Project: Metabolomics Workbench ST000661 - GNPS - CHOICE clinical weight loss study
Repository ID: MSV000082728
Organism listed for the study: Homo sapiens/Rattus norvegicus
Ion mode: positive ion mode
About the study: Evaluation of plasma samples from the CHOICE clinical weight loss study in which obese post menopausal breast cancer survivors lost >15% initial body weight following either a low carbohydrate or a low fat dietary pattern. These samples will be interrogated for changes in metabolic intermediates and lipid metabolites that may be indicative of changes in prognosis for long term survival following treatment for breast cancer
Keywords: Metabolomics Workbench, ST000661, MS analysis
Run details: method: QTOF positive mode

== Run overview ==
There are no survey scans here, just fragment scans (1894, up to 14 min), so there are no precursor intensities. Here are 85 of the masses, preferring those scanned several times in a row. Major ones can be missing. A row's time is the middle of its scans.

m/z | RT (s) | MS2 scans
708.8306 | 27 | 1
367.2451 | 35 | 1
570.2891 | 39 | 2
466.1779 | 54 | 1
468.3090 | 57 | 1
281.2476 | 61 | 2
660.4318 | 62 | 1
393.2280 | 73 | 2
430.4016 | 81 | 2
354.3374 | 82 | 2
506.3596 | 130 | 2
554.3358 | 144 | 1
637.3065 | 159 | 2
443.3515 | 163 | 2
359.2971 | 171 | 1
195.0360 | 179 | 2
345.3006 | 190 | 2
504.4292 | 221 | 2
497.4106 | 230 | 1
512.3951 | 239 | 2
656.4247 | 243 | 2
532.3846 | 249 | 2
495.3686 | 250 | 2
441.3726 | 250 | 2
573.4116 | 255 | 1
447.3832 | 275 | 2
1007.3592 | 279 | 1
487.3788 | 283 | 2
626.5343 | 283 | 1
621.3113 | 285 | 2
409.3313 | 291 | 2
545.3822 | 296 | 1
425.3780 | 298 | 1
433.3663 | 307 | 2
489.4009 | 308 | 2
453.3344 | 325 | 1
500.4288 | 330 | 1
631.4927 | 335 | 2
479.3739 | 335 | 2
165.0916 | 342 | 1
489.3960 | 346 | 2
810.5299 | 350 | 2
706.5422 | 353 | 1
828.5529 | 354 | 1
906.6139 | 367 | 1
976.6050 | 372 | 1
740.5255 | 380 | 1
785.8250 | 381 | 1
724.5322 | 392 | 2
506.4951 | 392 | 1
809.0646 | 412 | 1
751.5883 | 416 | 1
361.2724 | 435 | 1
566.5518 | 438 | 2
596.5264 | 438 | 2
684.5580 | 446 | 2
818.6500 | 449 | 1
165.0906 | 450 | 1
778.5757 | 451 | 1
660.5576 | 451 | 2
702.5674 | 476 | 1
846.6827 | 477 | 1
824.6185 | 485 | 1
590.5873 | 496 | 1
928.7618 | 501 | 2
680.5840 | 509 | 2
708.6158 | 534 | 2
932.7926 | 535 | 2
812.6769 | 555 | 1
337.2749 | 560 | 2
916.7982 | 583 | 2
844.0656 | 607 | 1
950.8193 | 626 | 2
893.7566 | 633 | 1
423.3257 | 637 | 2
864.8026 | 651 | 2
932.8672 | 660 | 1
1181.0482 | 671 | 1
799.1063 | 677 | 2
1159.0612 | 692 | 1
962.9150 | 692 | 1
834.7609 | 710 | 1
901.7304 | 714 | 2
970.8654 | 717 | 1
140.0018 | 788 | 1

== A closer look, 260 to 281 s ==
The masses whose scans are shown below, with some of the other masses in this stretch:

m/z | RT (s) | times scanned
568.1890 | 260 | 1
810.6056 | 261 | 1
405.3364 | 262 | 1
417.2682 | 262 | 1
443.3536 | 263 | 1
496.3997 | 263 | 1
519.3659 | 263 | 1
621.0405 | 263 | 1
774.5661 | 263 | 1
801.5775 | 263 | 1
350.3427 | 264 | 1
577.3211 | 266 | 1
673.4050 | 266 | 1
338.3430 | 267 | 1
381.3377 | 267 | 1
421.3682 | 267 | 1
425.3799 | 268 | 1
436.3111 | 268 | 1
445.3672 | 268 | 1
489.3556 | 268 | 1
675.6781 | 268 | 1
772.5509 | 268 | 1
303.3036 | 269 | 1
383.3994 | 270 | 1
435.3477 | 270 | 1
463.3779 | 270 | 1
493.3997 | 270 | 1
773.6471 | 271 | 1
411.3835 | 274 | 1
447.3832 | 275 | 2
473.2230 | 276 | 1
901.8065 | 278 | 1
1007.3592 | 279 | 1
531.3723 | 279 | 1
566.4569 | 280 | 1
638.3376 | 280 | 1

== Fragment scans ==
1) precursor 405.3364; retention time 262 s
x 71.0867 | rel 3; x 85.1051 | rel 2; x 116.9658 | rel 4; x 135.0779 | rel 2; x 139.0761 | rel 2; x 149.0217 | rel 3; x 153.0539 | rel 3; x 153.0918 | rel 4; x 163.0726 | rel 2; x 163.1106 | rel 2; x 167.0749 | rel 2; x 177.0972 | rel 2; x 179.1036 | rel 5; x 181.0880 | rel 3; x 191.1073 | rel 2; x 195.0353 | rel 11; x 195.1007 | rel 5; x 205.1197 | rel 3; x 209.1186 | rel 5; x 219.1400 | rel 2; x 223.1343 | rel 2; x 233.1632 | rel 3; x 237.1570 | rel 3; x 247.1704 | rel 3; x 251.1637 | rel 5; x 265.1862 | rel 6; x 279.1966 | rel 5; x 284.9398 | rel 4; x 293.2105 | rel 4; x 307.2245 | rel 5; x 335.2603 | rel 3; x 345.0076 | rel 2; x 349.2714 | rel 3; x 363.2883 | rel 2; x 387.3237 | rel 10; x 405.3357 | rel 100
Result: Ion formula probably C26H45O3+.

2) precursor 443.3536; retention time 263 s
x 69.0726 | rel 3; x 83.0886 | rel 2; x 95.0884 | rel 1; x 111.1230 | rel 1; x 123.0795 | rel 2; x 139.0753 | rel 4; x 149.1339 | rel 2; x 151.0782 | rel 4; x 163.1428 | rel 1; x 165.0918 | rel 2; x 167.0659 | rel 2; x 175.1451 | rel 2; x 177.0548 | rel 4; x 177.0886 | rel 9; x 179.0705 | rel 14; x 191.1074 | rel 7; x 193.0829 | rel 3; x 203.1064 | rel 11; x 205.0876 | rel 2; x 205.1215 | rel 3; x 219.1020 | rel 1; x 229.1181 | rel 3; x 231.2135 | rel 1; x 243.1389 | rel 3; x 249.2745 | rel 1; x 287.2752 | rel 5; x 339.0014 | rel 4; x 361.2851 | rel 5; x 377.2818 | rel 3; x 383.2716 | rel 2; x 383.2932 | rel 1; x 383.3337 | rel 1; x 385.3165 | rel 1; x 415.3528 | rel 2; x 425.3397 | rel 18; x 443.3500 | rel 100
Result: Ion formula C29H47O3+; adduct and structure open.
Ranked candidates for C29H46O3 [M+H]+:
  CC(C)=CCCC(C)=CCCC(C)=CCCC(C)(O)CCc1c(C)c(O)c(C)c(C)c1O (20%)
  CC(C)=CCCC(C)=CCCC(C)=CCCC(C)(O)CCc1c(C)c(C)c(O)c(O)c1C (3%)
  other (77%)
Peak assignments:
  m/z 443.3500 C29H47O3+ (precursor)
  m/z 425.3397 C29H45O2+ loss of H2O
  m/z 383.3337 C27H43O+ loss of C2H4O2
  m/z 383.2932 C26H39O2+ loss of C3H8O
  m/z 287.2752 C21H35+
  m/z 243.1389 C16H19O2+
  m/z 219.1020 C13H15O3+
  m/z 205.1215 C13H17O2+
  m/z 205.0876 C12H13O3+
  m/z 203.1064 C13H15O2+
  m/z 191.1074 C12H15O2+
  m/z 179.0705 C10H11O3+
  m/z 177.0548 C10H9O3+
  m/z 165.0918 C10H13O2+
  m/z 139.0753 C8H11O2+

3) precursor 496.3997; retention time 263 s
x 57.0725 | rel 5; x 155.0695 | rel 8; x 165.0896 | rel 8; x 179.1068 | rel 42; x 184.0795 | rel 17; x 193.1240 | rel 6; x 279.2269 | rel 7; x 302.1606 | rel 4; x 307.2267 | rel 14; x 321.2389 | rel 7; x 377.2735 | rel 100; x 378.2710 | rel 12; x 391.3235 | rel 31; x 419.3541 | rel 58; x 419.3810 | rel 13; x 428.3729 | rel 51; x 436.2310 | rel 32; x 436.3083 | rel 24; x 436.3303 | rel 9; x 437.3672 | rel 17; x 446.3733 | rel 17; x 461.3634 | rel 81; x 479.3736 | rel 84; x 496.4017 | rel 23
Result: Mass differences fit NH3 to 479.3736, H2O + NH3 to 461.3634.

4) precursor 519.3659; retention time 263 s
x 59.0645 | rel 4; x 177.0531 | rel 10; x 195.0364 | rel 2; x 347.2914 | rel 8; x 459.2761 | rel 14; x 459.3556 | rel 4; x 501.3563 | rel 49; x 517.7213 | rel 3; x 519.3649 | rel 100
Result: Ion formula probably C29H52NaO6+.
Ranked candidates for C29H52O6 [M+Na]+:
  CCCCCCCCCCCCCCCCC(O)CC1CC(O)CC2(CC3OC(=O)CCC3O2)O1 (in silico) (17%)
  other (83%)
Peak assignments:
  m/z 519.3649 C29H52NaO6+ (precursor)
  m/z 501.3563 C29H50NaO5+ loss of H2O
  m/z 347.2914 C21H40NaO2+
  m/z 177.0531 C8H10NaO3+

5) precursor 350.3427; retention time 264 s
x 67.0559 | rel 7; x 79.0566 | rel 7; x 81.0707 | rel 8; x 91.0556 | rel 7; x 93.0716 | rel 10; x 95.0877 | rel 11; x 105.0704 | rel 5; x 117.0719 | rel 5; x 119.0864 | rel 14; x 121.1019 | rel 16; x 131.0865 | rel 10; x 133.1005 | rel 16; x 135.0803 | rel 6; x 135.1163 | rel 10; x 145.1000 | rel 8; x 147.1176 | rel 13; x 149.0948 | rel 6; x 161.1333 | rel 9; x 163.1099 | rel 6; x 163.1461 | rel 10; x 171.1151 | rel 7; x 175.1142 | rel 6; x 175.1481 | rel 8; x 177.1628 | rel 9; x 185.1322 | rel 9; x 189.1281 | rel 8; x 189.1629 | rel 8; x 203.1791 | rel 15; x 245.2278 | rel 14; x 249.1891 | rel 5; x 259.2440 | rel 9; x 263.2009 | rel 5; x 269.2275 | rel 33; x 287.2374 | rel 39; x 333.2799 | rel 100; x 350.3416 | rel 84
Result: Small ions: 147.1176 C11H15+, 131.0865 C10H11+, 121.1019 C9H13+, 119.0864 C9H11+, 105.0704 C8H9+, 81.0707 C6H9+.

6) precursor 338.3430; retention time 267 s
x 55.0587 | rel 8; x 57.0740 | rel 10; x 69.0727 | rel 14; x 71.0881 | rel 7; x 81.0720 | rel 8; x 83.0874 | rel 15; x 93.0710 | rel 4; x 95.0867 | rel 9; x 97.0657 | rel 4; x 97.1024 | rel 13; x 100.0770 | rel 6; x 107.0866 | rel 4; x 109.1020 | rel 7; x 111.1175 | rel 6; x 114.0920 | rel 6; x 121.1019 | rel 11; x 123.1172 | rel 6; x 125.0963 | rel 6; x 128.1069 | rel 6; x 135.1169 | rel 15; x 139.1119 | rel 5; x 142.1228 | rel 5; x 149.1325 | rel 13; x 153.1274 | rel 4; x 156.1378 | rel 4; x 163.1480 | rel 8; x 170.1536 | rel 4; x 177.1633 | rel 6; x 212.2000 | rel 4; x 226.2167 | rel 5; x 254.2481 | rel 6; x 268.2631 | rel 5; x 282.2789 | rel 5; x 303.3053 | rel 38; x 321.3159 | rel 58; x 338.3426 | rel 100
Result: Tentatively the lipid FA 22:1 amide (C22H43NO, [M+H]+).
Peak assignments:
  m/z 338.3426 C22H44NO+ (precursor)
  m/z 321.3159 C22H41O+ loss of NH3
  m/z 303.3053 C22H39+ loss of H2O + NH3
  m/z 282.2789 C18H36NO+ loss of C4H8
  m/z 268.2631 C17H34NO+ loss of C5H10
  m/z 254.2481 C16H32NO+ loss of C6H12
  m/z 226.2167 C14H28NO+
  m/z 212.2000 C13H26NO+
  m/z 177.1633 C13H21+
  m/z 170.1536 C10H20NO+
  m/z 163.1480 C12H19+
  m/z 156.1378 C9H18NO+
  m/z 153.1274 C10H17O+
  m/z 149.1325 C11H17+
  m/z 142.1228 C8H16NO+
  m/z 139.1119 C9H15O+
  m/z 135.1169 C10H15+
  m/z 128.1069 C7H14NO+
  m/z 125.0963 C8H13O+
  m/z 123.1172 C9H15+
  m/z 121.1019 C9H13+
  m/z 114.0920 C6H12NO+
  m/z 111.1175 C8H15+
  m/z 109.1020 C8H13+
  m/z 107.0866 C8H11+
  m/z 97.1024 C7H13+
  m/z 97.0657 C6H9O+
  m/z 95.0867 C7H11+
  m/z 93.0710 C7H9+

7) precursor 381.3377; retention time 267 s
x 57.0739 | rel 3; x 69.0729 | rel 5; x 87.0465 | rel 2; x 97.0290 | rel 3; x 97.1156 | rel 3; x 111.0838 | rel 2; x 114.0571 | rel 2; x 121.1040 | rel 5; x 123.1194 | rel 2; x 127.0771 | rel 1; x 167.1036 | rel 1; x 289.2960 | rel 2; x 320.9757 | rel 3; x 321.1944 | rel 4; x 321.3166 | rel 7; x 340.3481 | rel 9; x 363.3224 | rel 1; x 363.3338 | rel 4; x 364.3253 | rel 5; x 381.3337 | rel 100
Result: Mass differences fit C2H4O2 to 321.3166. Small ions: 97.0290 C5H5O2+.

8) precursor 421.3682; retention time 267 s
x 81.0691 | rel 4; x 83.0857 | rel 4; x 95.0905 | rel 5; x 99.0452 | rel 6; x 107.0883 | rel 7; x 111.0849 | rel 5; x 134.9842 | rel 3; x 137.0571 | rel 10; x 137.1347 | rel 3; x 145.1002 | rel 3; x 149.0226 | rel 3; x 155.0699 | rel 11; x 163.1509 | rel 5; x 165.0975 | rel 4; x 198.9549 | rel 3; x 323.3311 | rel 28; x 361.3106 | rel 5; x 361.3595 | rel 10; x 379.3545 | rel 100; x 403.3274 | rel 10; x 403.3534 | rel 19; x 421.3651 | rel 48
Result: Ion formula probably C27H49O3+. This scan alone may not settle the call.

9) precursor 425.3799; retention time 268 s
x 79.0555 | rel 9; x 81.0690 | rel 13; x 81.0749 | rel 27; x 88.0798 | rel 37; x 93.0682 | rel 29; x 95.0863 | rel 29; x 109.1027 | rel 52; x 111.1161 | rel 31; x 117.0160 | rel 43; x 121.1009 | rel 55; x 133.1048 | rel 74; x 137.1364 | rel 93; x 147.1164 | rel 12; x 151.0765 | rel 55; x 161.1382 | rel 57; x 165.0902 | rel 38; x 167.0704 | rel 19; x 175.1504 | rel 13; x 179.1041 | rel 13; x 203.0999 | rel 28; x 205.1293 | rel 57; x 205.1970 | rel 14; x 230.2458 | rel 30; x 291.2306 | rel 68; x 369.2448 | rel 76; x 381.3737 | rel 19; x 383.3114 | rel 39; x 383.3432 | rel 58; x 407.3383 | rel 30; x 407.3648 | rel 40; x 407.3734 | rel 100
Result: Ion formula probably C30H49O+.

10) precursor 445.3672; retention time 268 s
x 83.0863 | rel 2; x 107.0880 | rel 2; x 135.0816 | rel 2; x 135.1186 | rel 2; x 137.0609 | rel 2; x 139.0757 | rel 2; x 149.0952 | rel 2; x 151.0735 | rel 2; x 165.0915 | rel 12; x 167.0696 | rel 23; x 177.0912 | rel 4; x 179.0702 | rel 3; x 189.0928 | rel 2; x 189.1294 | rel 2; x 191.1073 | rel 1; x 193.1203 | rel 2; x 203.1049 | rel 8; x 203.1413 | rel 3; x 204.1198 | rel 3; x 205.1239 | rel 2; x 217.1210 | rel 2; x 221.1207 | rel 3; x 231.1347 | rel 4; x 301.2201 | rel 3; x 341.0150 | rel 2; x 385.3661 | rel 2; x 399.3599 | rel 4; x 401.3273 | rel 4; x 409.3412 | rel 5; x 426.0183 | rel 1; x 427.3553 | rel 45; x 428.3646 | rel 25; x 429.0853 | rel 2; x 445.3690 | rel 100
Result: Ion formula C29H49O3+; adduct and structure open. This scan alone may not settle the call.
Peak assignments:
  m/z 445.3690 C29H49O3+ (precursor)
  m/z 428.3646 C29H48O2+•
  m/z 427.3553 C29H47O2+ loss of H2O
  m/z 179.0702 C10H11O3+
  m/z 177.0912 C11H13O2+
  m/z 167.0696 C9H11O3+
  m/z 165.0915 C10H13O2+

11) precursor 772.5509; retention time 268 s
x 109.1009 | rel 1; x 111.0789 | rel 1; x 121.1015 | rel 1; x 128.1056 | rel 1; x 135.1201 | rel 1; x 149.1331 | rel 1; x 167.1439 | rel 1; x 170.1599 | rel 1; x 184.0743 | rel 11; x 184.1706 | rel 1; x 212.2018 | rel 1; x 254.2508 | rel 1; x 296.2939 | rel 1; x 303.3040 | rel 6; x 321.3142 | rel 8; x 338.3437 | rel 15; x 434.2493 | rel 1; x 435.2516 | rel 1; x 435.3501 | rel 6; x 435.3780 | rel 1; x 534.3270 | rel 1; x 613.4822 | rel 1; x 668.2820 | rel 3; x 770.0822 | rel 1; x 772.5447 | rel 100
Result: Tentatively the lipid PC 34:3;O (C42H78NO9P, [M+H]+). This scan alone may not settle the call.
Peak assignments:
  m/z 772.5447 C42H79NO9P+ (precursor)
  m/z 435.3501 C27H47O4+
  m/z 434.2493 C17H41NO9P+
  m/z 338.3437 C22H44NO+
  m/z 321.3142 C22H41O+
  m/z 303.3040 C22H39+
  m/z 212.2018 C13H26NO+
  m/z 184.1706 C11H22NO+
  m/z 184.0743 C5H15NO4P+
  m/z 167.1439 C11H19O+
  m/z 149.1331 C11H17+
  m/z 121.1015 C9H13+
  m/z 109.1009 C8H13+

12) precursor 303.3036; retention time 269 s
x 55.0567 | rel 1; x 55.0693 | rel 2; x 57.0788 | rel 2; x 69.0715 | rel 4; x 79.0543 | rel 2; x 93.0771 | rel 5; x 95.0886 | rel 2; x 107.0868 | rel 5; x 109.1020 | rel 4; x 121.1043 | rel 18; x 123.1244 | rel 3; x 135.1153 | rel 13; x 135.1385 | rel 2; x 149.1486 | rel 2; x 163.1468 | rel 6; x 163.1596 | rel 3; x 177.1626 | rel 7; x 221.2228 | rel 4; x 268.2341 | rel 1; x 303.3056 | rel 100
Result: Ion formula probably C22H39+. This scan alone may not settle the call.

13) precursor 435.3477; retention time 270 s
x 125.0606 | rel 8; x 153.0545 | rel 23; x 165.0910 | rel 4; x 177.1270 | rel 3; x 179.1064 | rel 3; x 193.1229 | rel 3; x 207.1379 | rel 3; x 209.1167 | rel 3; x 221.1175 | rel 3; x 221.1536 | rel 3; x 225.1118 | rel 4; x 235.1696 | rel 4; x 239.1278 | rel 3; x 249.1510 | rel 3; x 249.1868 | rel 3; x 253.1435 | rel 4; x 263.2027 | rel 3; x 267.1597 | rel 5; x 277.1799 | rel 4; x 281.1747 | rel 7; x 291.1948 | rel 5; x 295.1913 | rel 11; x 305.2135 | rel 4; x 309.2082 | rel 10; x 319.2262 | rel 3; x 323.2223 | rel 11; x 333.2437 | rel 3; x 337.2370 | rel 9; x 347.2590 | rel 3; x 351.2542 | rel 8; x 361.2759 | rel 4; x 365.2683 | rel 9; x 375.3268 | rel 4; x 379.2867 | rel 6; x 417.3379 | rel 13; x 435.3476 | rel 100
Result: Ion formula probably C27H47O4+.
Peak assignments:
  m/z 435.3476 C27H47O4+ (precursor)
  m/z 417.3379 C27H45O3+ loss of H2O
  m/z 379.2867 C23H39O4+ loss of C4H8
  m/z 375.3268 C25H43O2+ loss of C2H4O2
  m/z 365.2683 C22H37O4+ loss of C5H10
  m/z 361.2759 C23H37O3+ loss of C4H10O
  m/z 351.2542 C21H35O4+ loss of C6H12
  m/z 347.2590 C22H35O3+ loss of C5H12O
  m/z 337.2370 C20H33O4+ loss of C7H14
  m/z 333.2437 C21H33O3+
  m/z 323.2223 C19H31O4+
  m/z 319.2262 C20H31O3+
  m/z 309.2082 C18H29O4+
  m/z 305.2135 C19H29O3+
  m/z 295.1913 C17H27O4+
  m/z 291.1948 C18H27O3+
  m/z 281.1747 C16H25O4+
  m/z 277.1799 C17H25O3+
  m/z 267.1597 C15H23O4+
  m/z 263.2027 C17H27O2+
  m/z 253.1435 C14H21O4+
  m/z 249.1868 C16H25O2+
  m/z 239.1278 C13H19O4+
  m/z 235.1696 C15H23O2+
  m/z 225.1118 C12H17O4+
  m/z 221.1536 C14H21O2+
  m/z 221.1175 C13H17O3+
  m/z 209.1167 C12H17O3+
  m/z 207.1379 C13H19O2+
  m/z 193.1229 C12H17O2+
  m/z 179.1064 C11H15O2+
  m/z 177.1270 C12H17O+
  m/z 165.0910 C10H13O2+
  m/z 153.0545 C8H9O3+
  m/z 125.0606 C7H9O2+

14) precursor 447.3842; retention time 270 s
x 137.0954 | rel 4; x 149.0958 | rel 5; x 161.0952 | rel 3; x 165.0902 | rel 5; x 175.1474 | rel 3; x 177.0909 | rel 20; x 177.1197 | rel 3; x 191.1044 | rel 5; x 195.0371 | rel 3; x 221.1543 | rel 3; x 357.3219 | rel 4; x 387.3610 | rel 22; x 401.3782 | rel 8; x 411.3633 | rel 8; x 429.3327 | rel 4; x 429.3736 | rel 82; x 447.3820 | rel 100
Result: Ion C29H51O3+, likely [M+H]+ of C29H50O3; structure open.
Peak assignments:
  m/z 447.3820 C29H51O3+ (precursor)
  m/z 429.3736 C29H49O2+ loss of H2O
  m/z 411.3633 C29H47O+ loss of 2 H2O
  m/z 401.3782 C28H49O+ loss of CH2O2
  m/z 387.3610 C27H47O+ loss of C2H4O2
  m/z 177.0909 C11H13O2+
  m/z 149.0958 C10H13O+
  m/z 137.0954 C9H13O+

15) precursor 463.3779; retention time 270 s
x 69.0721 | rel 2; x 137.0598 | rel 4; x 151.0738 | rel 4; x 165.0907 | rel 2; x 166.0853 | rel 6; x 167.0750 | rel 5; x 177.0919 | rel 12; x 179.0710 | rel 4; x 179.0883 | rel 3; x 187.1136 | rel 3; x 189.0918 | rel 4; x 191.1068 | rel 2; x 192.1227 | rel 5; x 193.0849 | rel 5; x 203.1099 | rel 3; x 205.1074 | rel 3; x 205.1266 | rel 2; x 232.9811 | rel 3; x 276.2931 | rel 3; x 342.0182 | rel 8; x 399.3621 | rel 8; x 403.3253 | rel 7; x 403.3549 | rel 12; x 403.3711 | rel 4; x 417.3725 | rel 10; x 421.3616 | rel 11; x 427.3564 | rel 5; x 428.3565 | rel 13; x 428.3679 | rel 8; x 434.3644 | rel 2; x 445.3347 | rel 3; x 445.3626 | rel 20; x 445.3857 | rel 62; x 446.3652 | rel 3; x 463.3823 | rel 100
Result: Ion formula C29H51O4+; adduct and structure open. This scan alone may not settle the call.

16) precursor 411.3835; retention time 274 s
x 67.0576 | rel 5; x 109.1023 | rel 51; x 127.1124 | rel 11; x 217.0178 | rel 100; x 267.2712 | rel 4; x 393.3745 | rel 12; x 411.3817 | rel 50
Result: Ion formula probably C26H51O3+.

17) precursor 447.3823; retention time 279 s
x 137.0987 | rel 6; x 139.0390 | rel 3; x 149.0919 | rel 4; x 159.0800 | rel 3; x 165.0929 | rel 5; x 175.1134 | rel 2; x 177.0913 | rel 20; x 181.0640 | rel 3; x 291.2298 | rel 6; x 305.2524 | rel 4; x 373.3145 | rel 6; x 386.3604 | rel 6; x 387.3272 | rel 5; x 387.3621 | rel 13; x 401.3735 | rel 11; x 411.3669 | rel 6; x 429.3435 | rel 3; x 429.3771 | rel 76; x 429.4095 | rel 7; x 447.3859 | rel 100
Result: Mass differences fit C2H4O2 to 387.3621. Small ions: 149.0919 C5H13N2O3+.

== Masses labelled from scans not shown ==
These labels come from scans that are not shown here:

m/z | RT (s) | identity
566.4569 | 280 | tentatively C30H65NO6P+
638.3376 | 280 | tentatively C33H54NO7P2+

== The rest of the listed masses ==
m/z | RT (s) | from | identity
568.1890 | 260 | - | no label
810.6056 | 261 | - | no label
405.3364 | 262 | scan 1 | tentatively C26H45O3+
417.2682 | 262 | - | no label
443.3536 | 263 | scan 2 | C29H47O3+
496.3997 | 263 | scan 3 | no label
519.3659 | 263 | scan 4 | tentatively C29H52NaO6+
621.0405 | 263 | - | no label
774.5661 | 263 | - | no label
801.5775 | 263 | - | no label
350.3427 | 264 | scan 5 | no label
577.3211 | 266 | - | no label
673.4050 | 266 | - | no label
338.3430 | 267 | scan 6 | tentatively FA 22:1 amide, C22H43NO [M+H]+, usually a lab contaminant
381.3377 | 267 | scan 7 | no label
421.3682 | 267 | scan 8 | tentatively C27H49O3+
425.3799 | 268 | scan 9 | tentatively C30H49O+
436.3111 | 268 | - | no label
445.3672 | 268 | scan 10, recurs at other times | probably C29H49O3+ (perhaps background, or a peak's tail)
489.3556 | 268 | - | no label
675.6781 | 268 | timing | probably [2M+H]+ of the molecule that gives 338.3430 (tentatively FA 22:1 amide), usually a lab contaminant
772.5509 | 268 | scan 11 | tentatively PC 34:3;O, C42H78NO9P [M+H]+
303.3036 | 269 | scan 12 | tentatively C22H39+
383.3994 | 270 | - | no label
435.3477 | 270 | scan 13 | tentatively C27H47O4+
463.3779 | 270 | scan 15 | probably C29H51O4+
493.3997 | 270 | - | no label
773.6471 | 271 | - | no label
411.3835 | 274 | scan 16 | tentatively C26H51O3+
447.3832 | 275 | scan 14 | probably C29H50O3 [M+H]+
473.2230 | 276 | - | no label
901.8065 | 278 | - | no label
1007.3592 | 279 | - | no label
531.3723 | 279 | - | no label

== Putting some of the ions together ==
- At 267 s, 2 masses probably come from one molecule, tentatively FA 22:1 amide (C22H43NO), usually a lab contaminant: 338.3430 [M+H]+ and 675.6781 [2M+H]+.